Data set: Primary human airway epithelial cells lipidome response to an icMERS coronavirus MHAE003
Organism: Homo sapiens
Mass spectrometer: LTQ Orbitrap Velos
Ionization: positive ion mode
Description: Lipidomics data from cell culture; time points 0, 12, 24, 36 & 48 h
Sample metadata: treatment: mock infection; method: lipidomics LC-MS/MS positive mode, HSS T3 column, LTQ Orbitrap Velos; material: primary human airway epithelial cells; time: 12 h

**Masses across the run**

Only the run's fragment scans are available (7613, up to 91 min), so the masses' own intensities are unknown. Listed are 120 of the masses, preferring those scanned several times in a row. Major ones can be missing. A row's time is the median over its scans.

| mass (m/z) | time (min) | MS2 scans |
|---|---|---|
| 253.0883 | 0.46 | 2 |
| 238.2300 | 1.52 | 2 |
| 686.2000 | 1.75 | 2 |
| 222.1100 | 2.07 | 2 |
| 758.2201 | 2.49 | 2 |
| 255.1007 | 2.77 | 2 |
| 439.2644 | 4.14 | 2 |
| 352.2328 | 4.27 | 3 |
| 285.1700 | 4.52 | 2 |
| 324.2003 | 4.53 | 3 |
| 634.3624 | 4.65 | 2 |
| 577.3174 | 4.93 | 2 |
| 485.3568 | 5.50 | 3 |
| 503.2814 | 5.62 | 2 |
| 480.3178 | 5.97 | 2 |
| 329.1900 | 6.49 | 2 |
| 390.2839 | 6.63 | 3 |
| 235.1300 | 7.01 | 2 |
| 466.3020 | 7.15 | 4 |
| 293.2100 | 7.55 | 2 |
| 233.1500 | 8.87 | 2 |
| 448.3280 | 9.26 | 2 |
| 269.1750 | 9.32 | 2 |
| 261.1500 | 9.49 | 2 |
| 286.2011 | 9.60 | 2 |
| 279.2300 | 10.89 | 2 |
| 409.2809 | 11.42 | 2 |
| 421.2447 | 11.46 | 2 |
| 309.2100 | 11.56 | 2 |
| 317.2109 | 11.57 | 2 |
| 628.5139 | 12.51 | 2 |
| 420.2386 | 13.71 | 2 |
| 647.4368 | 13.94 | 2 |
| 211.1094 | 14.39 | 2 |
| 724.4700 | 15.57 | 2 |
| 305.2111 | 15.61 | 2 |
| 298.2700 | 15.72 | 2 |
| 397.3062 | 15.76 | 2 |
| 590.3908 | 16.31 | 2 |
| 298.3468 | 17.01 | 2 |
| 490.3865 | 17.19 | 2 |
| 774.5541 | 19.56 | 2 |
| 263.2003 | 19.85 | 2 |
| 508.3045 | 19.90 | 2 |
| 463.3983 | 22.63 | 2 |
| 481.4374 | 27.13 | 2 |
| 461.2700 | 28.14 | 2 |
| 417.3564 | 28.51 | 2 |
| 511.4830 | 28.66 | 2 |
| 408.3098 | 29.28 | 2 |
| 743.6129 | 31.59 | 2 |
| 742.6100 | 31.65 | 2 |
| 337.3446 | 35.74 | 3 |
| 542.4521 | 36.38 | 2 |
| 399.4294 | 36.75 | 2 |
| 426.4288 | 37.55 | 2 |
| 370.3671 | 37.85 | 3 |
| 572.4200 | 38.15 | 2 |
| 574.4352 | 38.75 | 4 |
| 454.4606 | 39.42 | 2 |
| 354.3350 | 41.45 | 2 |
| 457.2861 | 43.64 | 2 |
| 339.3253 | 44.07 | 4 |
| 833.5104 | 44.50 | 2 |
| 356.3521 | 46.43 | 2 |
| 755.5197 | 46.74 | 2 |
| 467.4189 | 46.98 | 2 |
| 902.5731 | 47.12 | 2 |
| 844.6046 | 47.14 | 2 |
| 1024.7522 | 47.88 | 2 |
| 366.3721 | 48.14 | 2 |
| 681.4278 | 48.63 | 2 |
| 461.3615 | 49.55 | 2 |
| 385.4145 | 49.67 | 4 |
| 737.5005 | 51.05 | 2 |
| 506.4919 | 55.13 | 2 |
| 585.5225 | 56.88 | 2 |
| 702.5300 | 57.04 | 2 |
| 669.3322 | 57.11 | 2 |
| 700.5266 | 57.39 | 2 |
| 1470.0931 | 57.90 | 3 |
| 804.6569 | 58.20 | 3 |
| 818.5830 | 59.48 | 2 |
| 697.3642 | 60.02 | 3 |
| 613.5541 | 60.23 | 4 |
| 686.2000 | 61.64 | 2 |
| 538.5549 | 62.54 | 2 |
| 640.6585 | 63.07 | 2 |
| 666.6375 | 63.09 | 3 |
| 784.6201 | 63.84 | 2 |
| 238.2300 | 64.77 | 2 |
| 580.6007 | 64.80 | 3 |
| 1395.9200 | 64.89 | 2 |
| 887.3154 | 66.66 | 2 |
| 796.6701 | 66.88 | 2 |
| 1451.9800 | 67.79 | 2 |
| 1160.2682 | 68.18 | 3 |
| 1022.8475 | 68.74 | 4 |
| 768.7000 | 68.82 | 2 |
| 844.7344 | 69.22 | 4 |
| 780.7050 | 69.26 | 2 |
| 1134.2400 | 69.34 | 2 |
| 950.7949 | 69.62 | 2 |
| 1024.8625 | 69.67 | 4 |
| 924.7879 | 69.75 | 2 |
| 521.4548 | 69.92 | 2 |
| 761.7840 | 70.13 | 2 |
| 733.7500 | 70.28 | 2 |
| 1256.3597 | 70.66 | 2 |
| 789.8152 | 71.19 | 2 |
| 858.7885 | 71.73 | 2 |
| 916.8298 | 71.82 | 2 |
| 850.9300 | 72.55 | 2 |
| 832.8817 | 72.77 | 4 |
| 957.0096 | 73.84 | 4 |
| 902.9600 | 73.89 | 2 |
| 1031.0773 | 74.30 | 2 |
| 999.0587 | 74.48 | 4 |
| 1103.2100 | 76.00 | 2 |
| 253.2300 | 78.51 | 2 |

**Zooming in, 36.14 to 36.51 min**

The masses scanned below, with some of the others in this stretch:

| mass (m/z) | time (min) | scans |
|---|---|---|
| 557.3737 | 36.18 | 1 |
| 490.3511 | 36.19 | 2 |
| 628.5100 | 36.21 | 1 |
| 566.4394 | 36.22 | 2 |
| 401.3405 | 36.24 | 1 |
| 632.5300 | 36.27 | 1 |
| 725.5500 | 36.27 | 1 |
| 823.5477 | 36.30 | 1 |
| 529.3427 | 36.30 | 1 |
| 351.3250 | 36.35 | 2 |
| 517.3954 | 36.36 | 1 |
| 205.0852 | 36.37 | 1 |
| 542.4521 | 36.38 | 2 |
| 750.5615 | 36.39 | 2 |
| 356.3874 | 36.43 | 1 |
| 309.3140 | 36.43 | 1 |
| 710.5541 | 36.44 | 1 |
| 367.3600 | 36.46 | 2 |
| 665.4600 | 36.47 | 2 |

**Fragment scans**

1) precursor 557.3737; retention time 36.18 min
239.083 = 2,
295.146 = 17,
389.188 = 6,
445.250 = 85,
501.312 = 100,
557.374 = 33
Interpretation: Precursor loses C4H8 to 501.312. Candidate ion formulas, none certain: C36H49N2O3+, score 0.12.

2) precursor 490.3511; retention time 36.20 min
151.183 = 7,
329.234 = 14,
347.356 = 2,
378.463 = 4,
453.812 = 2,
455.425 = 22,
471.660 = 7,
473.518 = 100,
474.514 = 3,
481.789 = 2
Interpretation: Tentative composition C29H48NO5+. This scan alone may not settle the call. Some main peaks are unassigned, so the spectrum may be mixed.

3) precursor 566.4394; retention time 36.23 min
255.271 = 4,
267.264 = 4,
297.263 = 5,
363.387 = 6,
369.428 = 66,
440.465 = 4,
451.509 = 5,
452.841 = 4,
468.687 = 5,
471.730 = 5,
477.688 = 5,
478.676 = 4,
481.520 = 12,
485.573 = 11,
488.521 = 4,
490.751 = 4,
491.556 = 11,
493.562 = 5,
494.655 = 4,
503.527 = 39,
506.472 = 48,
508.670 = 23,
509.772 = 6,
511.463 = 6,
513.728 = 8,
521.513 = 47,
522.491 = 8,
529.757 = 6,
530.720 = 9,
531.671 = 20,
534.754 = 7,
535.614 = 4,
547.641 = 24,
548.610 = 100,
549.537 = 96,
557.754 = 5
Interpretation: Tentative composition C33H60NO6+. This scan alone may not settle the call. Some main peaks are unassigned, so the spectrum may be mixed.

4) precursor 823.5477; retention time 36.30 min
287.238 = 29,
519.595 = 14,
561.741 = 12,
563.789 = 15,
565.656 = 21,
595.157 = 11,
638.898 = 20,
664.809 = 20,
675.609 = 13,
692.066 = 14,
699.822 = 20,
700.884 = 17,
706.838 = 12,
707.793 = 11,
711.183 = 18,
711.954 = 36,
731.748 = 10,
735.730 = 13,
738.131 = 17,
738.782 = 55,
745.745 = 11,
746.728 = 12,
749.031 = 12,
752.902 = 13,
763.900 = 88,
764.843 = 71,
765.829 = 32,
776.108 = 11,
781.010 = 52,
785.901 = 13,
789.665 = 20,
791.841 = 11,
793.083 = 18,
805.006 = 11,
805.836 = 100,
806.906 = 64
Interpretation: Tentative composition C46H80O10P+. Some main peaks are unassigned, so the spectrum may be mixed.

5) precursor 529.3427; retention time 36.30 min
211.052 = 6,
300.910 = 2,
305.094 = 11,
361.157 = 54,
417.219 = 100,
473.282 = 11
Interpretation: Tentative composition C32H50O4P+. Estimated probability 0.52.
Annotated peaks:
  473.282 C28H42O4P+ loss of C4H8
  417.219 C24H34O4P+ loss of C8H16
  361.157 C20H26O4P+ loss of C12H24
  305.094 C16H18O4P+
  211.052 C10H12O3P+

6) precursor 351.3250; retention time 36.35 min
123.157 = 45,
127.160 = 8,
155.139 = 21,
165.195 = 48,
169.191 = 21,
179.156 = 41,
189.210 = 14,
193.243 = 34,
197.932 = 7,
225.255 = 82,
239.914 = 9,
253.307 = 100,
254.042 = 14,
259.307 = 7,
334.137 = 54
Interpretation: Ion formula C23H43O2+; adduct and structure open. This scan alone may not settle the call. Some main peaks are unassigned, so the spectrum may be mixed.

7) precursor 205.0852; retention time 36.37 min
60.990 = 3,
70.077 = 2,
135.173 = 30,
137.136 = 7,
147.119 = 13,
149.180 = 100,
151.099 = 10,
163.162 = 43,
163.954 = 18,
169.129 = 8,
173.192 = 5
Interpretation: Tentative composition C12H13O3+. This scan alone may not settle the call. Some main peaks are unassigned, so the spectrum may be mixed.

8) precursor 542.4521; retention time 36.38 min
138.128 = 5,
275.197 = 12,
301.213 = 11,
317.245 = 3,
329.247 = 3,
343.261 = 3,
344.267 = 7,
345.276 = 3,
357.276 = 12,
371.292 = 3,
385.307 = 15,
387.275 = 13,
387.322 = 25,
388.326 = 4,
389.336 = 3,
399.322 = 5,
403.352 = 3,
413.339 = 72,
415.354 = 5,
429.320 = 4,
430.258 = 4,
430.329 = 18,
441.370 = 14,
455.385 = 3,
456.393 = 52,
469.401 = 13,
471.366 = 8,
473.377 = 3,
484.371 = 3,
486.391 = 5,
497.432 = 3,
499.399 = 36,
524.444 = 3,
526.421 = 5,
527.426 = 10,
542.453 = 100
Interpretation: Small ions: 138.128 C9H16N+. Candidate ion formulas, none certain: C30H60N3O5+, score 0.11.

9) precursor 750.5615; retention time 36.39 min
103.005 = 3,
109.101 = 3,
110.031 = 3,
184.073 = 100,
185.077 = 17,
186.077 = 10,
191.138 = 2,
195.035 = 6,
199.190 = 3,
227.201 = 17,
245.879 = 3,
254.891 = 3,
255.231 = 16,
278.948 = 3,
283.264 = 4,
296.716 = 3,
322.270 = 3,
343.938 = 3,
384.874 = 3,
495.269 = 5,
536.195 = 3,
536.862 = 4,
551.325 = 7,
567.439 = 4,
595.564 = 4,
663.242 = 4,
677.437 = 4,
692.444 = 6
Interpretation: Tentative composition C40H81NO9P+. Estimated probability 0.83.
Annotated peaks:
  495.269 C23H44O9P+
  283.264 C18H35O2+
  255.231 C16H31O2+
  227.201 C14H27O2+
  184.073 C5H15NO4P+

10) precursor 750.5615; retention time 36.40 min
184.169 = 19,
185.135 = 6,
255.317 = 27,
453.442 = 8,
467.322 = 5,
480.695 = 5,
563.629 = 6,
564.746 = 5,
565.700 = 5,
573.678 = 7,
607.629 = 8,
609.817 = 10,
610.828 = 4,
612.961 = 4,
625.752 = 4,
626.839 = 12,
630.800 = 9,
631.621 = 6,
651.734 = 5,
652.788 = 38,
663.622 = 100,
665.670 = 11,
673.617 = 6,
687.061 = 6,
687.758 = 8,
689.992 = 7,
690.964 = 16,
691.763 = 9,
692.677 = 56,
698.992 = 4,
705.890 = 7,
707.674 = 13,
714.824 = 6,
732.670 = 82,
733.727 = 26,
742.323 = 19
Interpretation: Tentative composition C40H81NO9P+. This scan alone may not settle the call. Some main peaks are unassigned, so the spectrum may be mixed.

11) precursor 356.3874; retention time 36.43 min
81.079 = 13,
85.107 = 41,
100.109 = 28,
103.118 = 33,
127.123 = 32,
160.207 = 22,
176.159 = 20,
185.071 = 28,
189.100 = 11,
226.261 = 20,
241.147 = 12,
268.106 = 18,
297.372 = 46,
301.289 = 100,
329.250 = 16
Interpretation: Tentative composition C23H50NO+. This scan alone may not settle the call. Some main peaks are unassigned, so the spectrum may be mixed.

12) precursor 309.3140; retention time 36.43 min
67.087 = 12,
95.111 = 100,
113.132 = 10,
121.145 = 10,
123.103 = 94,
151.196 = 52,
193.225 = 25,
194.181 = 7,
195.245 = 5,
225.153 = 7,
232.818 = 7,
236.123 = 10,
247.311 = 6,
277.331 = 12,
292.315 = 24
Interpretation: Ion formula C21H41O+; adduct and structure open. This scan alone may not settle the call. Some main peaks are unassigned, so the spectrum may be mixed.

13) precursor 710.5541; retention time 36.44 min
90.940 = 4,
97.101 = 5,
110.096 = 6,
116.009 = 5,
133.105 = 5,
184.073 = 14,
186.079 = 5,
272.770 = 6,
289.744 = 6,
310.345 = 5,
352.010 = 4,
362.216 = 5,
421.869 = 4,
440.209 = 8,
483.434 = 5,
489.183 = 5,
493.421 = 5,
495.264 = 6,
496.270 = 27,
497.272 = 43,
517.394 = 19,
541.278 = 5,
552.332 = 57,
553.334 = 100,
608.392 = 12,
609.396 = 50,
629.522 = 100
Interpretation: Small ions: 110.096 C7H12N+, 97.101 C7H13+.

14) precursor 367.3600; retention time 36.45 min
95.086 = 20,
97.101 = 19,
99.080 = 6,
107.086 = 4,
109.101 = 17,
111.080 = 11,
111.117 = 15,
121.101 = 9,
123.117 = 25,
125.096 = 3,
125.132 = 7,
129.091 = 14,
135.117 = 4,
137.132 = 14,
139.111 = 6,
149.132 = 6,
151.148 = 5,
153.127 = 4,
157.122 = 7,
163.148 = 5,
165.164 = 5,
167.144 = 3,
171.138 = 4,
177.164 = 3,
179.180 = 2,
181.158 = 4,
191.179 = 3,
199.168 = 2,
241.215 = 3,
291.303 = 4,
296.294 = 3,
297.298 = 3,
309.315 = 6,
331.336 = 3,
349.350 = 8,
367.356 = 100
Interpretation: Precursor loses H2O to 349.350. Small ions: 165.164 C12H21+, 163.148 C12H19+, 151.148 C11H19+, 149.132 C11H17+, 137.132 C10H17+, 135.117 C10H15+, 125.132 C9H17+, 123.117 C9H15+, 121.101 C9H13+, 111.117 C8H15+, 109.101 C8H13+, 107.086 C8H11+, 97.101 C7H13+, 95.086 C7H11+.

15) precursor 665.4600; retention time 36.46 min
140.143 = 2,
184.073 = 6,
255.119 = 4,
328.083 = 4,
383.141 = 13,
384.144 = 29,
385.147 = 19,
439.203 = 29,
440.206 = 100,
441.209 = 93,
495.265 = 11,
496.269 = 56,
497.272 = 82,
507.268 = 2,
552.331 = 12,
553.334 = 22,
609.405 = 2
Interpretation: Tentative composition C42H64O4P+. What was isolated is the M+2 isotope of that ion.

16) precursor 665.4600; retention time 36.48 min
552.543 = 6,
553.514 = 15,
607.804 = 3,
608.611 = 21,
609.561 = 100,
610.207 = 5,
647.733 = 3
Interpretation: Tentative composition C42H64O4P+. What was isolated is the M+2 isotope of that ion.

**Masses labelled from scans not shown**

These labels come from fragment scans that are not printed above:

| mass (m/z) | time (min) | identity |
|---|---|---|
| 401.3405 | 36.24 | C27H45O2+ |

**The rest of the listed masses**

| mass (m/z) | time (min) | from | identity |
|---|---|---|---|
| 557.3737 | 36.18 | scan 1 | unassigned |
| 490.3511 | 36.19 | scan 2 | tentatively C29H48NO5+ (the spectrum may be mixed) |
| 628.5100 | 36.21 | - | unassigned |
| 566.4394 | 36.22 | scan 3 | tentatively C33H60NO6+ (the spectrum may be mixed) |
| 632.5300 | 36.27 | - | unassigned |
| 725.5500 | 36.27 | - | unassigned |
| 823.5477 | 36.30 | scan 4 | tentatively C46H80O10P+ (the spectrum may be mixed) |
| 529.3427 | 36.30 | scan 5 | tentatively C32H50O4P+ |
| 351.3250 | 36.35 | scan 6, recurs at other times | probably C23H43O2+ (the spectrum may be mixed) (perhaps background, or a peak's tail) |
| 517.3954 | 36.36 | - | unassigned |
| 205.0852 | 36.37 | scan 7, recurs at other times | tentatively C12H13O3+ (the spectrum may be mixed) (perhaps background, or a peak's tail) |
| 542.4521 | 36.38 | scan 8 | unassigned |
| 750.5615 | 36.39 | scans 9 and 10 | tentatively C40H81NO9P+ |
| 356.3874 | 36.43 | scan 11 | tentatively C23H50NO+ (the spectrum may be mixed) |
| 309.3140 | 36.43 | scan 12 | probably C21H41O+ (the spectrum may be mixed) |
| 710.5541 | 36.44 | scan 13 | unassigned |
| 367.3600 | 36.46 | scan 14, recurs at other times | unassigned (perhaps background, or a peak's tail) |
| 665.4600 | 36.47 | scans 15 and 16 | perhaps an isotope peak of C42H64O4P+ |